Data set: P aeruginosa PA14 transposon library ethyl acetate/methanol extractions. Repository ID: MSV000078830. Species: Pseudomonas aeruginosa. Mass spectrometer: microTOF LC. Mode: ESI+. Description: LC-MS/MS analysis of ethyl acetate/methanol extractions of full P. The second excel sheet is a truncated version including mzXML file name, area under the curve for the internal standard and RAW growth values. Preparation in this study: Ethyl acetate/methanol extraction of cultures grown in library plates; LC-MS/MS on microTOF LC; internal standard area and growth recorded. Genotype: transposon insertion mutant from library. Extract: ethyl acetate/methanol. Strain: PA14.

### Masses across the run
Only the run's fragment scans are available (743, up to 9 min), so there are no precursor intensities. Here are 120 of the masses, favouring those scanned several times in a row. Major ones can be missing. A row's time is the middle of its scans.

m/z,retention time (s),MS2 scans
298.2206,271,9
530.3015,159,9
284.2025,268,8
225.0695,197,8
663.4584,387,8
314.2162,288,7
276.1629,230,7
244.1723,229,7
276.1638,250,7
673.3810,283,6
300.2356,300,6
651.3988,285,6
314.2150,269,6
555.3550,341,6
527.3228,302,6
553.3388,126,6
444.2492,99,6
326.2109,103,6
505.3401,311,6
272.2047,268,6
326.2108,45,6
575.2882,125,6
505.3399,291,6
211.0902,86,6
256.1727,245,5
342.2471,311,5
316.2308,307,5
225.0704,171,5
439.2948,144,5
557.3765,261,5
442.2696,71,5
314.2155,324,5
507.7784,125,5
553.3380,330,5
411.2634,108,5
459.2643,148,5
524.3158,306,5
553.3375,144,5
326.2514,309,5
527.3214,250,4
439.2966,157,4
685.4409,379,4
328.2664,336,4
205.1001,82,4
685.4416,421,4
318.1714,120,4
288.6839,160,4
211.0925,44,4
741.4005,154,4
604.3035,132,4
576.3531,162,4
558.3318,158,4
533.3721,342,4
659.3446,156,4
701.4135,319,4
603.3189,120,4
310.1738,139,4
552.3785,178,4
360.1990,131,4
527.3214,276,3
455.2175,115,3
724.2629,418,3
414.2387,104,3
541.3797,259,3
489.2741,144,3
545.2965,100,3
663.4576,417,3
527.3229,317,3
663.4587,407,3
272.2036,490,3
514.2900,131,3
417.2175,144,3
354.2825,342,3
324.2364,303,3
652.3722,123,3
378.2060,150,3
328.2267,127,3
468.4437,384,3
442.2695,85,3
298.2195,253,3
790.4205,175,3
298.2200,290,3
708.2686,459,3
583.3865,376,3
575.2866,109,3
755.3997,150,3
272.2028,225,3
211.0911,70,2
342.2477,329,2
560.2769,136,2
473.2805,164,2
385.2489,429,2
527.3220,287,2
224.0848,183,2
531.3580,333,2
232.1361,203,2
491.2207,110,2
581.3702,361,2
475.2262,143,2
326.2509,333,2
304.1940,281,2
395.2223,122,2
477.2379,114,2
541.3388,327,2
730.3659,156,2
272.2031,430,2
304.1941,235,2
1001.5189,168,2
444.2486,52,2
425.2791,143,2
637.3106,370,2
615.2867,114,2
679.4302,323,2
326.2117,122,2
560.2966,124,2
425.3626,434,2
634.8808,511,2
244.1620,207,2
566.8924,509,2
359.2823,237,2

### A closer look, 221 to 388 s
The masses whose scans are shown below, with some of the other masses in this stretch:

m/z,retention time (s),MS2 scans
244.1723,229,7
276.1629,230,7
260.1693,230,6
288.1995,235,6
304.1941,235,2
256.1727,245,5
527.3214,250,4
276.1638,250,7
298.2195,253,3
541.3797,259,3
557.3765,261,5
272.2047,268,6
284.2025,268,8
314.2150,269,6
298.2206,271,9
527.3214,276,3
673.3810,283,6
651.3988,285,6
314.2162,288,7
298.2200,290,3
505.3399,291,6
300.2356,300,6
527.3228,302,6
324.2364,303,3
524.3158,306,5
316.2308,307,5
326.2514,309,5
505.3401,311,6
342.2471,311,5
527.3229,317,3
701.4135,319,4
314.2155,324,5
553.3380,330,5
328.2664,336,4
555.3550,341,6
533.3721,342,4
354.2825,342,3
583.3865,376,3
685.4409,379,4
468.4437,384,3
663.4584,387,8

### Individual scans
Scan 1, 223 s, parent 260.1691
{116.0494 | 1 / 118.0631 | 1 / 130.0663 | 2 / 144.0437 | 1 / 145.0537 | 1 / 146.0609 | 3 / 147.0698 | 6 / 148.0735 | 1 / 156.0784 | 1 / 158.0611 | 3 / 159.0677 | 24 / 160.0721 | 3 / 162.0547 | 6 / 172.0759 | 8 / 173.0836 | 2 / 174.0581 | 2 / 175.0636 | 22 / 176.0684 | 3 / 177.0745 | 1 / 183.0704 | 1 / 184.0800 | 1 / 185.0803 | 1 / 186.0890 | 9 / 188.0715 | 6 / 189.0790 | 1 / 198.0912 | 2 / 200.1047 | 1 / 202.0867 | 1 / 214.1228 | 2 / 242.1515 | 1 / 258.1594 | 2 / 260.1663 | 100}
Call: Probably not a sample metabolite as such: calcium adduct ion, CaC15H26N+.

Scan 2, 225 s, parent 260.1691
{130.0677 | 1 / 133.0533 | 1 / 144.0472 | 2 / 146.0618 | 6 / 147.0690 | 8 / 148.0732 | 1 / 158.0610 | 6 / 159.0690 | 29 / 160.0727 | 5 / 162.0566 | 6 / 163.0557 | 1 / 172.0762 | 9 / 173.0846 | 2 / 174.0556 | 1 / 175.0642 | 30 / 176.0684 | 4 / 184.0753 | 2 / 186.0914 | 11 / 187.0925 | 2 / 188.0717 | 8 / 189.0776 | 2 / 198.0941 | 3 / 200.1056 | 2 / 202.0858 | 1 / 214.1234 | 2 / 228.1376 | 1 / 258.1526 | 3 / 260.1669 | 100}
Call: Probably not a sample metabolite as such: calcium adduct ion, CaC15H26N+.

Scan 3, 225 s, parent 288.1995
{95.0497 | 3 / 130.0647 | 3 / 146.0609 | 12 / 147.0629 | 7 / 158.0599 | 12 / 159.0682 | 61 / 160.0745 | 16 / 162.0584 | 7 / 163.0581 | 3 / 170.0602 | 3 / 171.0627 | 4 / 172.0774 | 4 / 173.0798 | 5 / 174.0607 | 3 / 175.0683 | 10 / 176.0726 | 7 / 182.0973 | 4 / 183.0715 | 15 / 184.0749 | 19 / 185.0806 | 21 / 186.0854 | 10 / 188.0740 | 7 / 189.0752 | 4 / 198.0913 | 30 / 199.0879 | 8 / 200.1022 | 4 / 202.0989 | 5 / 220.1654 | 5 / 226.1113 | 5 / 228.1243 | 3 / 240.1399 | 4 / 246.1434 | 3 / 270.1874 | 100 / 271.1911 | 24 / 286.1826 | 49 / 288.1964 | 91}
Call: Ion formula probably C18H26NO2+. A better scan would help confirm this.
Peak assignments:
- 288.1964 = C18H26NO2+ precursor
- 270.1874 = C18H24NO+ (loss of H2O)
- 240.1399 = C16H18NO+
- 176.0726 = C10H10NO2+
- 172.0774 = C11H10NO+
- 158.0599 = C10H8NO+
- 146.0609 = C9H8NO+

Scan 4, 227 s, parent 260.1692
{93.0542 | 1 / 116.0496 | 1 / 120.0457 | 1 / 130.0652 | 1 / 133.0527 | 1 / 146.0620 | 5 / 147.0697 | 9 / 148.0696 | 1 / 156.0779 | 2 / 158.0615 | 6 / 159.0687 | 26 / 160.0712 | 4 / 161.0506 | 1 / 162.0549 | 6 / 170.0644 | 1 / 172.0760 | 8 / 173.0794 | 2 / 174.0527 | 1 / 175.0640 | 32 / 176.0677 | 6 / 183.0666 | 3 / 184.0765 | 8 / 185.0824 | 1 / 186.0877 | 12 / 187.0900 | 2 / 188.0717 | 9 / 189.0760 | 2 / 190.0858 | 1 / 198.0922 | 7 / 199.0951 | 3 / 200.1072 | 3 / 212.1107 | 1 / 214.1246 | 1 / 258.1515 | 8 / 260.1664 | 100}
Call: Probably not a sample metabolite as such: calcium adduct ion, CaC15H26N+.

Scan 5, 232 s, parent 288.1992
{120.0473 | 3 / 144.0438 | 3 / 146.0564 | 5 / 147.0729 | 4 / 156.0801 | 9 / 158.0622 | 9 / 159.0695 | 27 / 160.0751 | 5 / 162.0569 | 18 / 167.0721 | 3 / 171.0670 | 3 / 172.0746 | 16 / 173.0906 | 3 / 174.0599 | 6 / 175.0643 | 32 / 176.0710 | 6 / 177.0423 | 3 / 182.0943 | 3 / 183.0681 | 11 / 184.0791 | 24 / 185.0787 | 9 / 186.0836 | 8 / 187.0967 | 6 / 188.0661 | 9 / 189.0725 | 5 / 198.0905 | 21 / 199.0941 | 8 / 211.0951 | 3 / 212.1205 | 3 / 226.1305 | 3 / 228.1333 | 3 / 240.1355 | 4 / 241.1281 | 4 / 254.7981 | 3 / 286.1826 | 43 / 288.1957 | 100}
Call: Ion formula probably C18H26NO2+.

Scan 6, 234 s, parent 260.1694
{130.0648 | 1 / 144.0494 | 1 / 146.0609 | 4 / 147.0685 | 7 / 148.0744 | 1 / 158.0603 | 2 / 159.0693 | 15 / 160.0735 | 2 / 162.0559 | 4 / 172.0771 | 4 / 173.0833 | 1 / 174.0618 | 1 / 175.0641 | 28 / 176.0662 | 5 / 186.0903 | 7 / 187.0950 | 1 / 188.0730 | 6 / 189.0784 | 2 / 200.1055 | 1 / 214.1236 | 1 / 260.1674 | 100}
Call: Probably not a sample metabolite as such: calcium adduct ion, CaC15H26N+.

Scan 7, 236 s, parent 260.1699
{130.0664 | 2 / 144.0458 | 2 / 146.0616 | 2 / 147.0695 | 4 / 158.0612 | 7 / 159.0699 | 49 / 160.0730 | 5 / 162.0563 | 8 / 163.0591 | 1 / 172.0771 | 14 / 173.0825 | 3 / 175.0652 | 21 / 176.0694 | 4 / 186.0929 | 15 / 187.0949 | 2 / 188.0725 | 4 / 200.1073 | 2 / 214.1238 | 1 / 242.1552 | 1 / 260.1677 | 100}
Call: Probably not a sample metabolite as such: calcium adduct ion, CaC15H26N+.

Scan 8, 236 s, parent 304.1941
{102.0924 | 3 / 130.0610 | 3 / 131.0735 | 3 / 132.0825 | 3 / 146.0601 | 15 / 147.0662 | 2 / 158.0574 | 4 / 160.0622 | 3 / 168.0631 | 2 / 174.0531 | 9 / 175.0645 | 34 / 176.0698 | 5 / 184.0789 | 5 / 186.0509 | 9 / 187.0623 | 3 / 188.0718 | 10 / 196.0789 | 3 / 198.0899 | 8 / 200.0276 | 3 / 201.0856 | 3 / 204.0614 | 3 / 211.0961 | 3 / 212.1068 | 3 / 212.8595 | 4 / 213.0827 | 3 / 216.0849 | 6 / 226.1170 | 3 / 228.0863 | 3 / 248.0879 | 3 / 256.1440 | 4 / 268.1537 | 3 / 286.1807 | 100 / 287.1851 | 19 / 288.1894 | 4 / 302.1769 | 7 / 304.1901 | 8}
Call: Ion formula probably C18H26NO3+. A better scan would help confirm this.
Peak assignments:
- 304.1901 = C18H26NO3+ precursor
- 286.1807 = C18H24NO2+ (loss of H2O)
- 188.0718 = C11H10NO2+
- 174.0531 = C10H8NO2+
- 146.0601 = C9H8NO+

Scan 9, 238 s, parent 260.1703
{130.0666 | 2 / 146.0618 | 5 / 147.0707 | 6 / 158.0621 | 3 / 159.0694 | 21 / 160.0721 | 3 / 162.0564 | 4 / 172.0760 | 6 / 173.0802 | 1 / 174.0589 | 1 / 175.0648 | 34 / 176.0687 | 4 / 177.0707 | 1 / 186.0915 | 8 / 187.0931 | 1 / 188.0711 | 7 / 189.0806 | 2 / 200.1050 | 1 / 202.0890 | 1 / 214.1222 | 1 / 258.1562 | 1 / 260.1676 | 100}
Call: Probably not a sample metabolite as such: calcium adduct ion, CaC15H26N+.

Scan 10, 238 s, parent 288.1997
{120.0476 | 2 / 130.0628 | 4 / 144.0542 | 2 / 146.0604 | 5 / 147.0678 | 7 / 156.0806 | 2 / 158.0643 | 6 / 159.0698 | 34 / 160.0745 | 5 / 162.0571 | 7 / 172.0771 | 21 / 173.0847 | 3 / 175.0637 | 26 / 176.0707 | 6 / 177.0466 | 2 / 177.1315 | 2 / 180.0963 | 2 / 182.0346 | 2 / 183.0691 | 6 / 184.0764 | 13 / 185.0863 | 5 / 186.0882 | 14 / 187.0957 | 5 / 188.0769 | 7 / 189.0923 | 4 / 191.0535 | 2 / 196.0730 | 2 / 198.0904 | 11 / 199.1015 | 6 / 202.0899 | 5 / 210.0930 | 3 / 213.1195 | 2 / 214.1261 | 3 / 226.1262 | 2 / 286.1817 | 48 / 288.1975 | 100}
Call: The ion is C18H26NO2+.

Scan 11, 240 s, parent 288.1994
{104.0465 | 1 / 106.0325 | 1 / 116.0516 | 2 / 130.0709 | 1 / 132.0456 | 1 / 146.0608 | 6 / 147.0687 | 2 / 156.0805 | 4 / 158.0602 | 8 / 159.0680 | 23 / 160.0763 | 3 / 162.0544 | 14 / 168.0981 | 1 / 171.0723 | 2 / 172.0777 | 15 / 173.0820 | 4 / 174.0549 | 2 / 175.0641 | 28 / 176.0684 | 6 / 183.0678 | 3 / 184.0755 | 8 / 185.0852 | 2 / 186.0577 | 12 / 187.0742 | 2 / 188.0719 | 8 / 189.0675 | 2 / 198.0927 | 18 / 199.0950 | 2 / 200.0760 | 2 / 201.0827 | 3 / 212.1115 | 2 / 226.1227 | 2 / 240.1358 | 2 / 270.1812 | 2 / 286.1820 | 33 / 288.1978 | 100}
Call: The ion is C18H26NO2+.

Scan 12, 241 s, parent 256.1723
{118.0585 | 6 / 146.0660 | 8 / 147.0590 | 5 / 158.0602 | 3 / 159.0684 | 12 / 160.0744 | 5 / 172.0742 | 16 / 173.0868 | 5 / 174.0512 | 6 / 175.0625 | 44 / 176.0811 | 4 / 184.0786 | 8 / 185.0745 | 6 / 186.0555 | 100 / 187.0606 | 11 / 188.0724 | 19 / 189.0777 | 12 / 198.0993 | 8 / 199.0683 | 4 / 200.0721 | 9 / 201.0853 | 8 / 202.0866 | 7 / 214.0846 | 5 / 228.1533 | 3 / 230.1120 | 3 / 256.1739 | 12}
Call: Ion formula probably C17H22NO+. Much of the strong signal is not assigned to this ion.

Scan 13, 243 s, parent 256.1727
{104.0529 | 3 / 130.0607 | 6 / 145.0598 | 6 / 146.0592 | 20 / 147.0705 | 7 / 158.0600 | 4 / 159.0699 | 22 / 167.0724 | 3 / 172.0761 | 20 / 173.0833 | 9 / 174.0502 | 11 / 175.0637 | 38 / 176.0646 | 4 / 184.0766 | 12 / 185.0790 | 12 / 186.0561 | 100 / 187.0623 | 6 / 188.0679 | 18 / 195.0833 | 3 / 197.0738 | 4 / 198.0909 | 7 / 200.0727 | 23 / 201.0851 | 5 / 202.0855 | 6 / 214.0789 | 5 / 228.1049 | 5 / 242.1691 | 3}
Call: Probably not a sample metabolite as such: calcium adduct ion, CaC13H28O2+.

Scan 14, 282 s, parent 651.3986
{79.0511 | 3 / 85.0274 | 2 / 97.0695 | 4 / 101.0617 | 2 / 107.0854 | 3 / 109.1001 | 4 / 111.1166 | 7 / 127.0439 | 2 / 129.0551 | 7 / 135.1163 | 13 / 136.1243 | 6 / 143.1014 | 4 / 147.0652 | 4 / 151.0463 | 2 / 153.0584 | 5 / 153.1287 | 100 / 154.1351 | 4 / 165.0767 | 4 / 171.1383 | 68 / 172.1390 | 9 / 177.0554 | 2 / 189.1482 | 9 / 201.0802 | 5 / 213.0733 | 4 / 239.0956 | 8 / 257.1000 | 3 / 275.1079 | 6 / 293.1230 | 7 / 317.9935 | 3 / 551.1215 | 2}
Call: The ion is C32H59O13+. Likely class: Fatty Acyls.
Peak assignments:
- 293.1230 = C12H21O8+
- 275.1079 = C19H15O2+
- 189.1482 = C10H21O3+
- 171.1383 = C10H19O2+
- 153.1287 = C10H17O+
- 135.1163 = C10H15+
- 129.0551 = C6H9O3+
- 111.1166 = C8H15+

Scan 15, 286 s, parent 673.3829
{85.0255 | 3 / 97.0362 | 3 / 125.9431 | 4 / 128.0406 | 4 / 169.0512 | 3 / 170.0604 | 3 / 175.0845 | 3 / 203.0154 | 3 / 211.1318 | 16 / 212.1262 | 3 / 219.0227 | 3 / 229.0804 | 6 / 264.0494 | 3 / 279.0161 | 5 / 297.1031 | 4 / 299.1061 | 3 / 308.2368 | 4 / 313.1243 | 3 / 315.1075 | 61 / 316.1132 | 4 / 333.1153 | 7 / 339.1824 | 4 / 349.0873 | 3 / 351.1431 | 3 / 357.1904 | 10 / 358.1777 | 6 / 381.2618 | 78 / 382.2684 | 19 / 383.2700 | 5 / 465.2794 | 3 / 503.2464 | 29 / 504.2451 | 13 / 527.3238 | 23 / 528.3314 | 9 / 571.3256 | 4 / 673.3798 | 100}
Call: Tentatively Rha-Rha-C10-C10, CCCCCCCC(CC(=O)O)OC(=O)CC(CCCCCCC)OC1OC(C)C(O)C(O)C1OC1OC(C)C(O)C(O)C1O or a related isomer (C32H58O13, [M+Na]+).
Peak assignments:
- 673.3798 = C32H58NaO13+ precursor
- 339.1824 = C18H27O6+
- 85.0255 = C2H6NaO2+

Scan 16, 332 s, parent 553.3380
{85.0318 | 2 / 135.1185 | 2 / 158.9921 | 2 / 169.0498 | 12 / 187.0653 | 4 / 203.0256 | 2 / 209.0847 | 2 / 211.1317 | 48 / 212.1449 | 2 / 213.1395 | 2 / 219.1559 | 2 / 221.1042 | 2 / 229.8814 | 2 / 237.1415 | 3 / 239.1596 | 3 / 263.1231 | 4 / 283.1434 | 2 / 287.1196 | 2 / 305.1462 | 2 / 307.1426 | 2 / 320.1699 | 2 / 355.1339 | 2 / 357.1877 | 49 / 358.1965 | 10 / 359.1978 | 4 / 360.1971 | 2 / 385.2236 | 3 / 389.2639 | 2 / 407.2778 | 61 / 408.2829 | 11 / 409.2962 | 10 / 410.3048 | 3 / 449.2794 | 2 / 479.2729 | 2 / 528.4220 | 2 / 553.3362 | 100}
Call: Ion C28H50NaO9+, likely [M+Na]+ of C28H50O9; structure open. Likely class: Fatty Acyls.
Peak assignments:
- 553.3362 = C28H50NaO9+ precursor
- 407.2778 = C22H40NaO5+
- 263.1231 = C13H20NaO4+
- 239.1596 = C12H24NaO3+
- 169.0498 = C8H9O4+
Structure candidates for C28H50O9 [M+Na]+, most likely first:
- CCCCCCC=CCC(CC(=O)OC(CCCCCCC)CC(=O)O)OC1OC(C)C(O)C(O)C1O 12%
- CCCCCCCC=CC(CC(=O)O)OC(=O)CC(CCCCCCC)OC1OC(C)C(O)C(O)C1O (in silico) 11%
- other 77%

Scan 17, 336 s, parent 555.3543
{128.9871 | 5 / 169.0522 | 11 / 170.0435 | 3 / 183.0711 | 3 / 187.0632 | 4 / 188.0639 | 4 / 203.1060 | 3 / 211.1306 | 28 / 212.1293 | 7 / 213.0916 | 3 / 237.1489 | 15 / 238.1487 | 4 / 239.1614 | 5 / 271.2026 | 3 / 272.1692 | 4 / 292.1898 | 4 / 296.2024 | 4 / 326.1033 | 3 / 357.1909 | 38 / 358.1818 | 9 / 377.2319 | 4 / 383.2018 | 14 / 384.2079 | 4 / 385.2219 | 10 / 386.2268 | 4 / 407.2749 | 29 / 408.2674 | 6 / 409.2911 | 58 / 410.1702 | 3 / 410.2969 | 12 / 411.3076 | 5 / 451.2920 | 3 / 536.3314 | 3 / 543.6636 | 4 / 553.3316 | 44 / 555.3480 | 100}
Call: Ion C28H52NaO9+, likely [M+Na]+ of C28H52O9; structure open. Likely class: Fatty Acyls.
Peak assignments:
- 555.3480 = C28H52NaO9+ precursor
- 451.2920 = C22H43O9+
- 409.2911 = C22H42NaO5+
- 407.2749 = C22H40NaO5+
- 383.2018 = C18H32NaO7+
- 377.2319 = C20H34NaO5+
- 237.1489 = C14H21O3+
- 213.0916 = C14H13O2+
Structure candidates for C28H52O9 [M+Na]+, most likely first:
- CCCCCCCCCC(CC(=O)O)OC(=O)CC(CCCCCCC)OC1OC(C)C(O)C(O)C1O 44%
- CCCCCCCCCC(CC(=O)OC(CCCCCCC)CC(=O)O)OC1OC(C)C(O)C(O)C1O 11%
- other 45%

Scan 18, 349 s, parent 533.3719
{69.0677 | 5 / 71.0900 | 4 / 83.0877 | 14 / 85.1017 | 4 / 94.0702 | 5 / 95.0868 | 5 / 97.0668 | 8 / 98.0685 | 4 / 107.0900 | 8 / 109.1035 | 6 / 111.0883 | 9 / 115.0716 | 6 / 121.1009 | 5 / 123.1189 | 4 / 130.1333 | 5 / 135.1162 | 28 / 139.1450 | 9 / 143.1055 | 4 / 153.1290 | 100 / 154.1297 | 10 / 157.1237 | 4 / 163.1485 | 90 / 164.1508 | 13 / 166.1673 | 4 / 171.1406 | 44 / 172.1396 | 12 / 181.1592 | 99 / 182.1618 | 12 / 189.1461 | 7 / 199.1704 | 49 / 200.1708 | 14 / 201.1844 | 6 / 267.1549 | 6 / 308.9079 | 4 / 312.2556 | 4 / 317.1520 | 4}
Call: This mass peaks at the same time as that of scan 17, and the two masses fit one molecule, C28H52O9, as [M+Na]+ there and [M+H]+ here. Tentatively CCCCCCCCCC(CC(=O)OC(CCCCCCC)CC(=O)O)OC1OC(C)C(O)C(O)C1O or a related isomer (C28H52O9, [M+H]+). Likely class: Fatty Acyls.
Peak assignments:
- 201.1844 = C12H25O2+
- 199.1704 = C12H23O2+
- 181.1592 = C12H21O+
- 163.1485 = C12H19+
- 153.1290 = C10H17O+
- 143.1055 = C8H15O2+
- 135.1162 = C10H15+
- 121.1009 = C9H13+
- 95.0868 = C7H11+
Structure candidates for C28H52O9 [M+H]+, most likely first:
- CCCCCCCCCC(CC(=O)OC(CCCCCCC)CC(=O)O)OC1OC(C)C(O)C(O)C1O 26%
- CCCCCCCCCC(CC(=O)O)OC(=O)CC(CCCCCCC)OC1OC(C)C(O)C(O)C1O 18%
- other 56%

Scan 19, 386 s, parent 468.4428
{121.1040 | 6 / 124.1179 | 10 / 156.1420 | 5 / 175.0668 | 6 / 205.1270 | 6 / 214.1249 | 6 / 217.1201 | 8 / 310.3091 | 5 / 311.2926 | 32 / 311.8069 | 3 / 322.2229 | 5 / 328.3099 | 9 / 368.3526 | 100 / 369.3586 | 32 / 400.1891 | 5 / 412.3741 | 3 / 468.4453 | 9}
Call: The ion is C29H58NO3+.
Peak assignments:
- 468.4453 = C29H58NO3+ precursor
- 368.3526 = C23H46NO2+
- 311.2926 = C20H39O2+
- 310.3091 = C20H40NO+

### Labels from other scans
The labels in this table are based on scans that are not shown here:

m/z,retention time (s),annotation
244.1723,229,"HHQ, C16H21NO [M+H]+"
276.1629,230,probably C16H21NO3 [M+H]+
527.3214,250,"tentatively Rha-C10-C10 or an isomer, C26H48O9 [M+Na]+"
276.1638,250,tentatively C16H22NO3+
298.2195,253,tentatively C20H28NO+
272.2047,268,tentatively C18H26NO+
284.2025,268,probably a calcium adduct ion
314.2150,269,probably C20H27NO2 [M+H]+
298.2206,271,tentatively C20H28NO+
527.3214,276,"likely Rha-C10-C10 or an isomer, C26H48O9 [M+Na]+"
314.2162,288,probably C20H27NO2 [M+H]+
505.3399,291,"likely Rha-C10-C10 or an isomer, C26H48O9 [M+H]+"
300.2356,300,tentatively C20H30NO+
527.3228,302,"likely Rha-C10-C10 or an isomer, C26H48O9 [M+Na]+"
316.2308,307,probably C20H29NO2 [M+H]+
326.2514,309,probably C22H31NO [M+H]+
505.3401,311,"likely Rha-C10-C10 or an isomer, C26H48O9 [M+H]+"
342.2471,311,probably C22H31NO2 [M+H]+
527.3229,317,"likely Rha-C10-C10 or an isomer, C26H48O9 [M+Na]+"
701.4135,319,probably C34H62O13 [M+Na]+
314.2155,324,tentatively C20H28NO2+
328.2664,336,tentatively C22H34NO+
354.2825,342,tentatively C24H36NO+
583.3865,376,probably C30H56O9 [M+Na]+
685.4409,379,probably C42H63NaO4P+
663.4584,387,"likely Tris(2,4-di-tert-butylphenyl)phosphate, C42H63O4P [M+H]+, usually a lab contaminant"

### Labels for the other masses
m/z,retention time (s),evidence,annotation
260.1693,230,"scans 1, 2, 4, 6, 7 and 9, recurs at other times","probably a calcium adduct ion (perhaps background, or a peak's tail)"
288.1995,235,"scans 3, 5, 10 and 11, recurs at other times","tentatively C18H26NO2+ (perhaps background, or a peak's tail)"
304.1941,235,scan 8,tentatively C18H26NO3+
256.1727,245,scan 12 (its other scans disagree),tentatively C17H22NO+ (the spectrum may be mixed)
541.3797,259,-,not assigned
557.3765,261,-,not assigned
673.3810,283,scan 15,"tentatively Rha-Rha-C10-C10 or an isomer, C32H58O13 [M+Na]+"
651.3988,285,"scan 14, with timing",probably [M+H]+ of the molecule that gives 673.3810 (tentatively Rha-Rha-C10-C10 or an isomer)
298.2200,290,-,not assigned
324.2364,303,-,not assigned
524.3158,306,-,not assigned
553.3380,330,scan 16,probably C28H50O9 [M+Na]+
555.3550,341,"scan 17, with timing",probably [M+Na]+ of the molecule that gives 533.3721 (C28H52O9)
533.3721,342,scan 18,"tentatively CCCCCCCCCC(CC(=O)OC(CCCCCCC)CC(=O)O)OC1OC(C)C(O)C(O)C1O or an isomer, C28H52O9 [M+H]+"
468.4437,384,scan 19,C29H58NO3+

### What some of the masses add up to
- At 283 s, 2 masses probably come from one molecule, tentatively Rha-Rha-C10-C10 or an isomer (C32H58O13): 673.3810 [M+Na]+ and 651.3988 [M+H]+.
- At 342 s, 2 masses probably come from one molecule, tentatively CCCCCCCCCC(CC(=O)OC(CCCCCCC)CC(=O)O)OC1OC(C)C(O)C(O)C1O or an isomer (C28H52O9): 533.3721 [M+H]+ and 555.3550 [M+Na]+.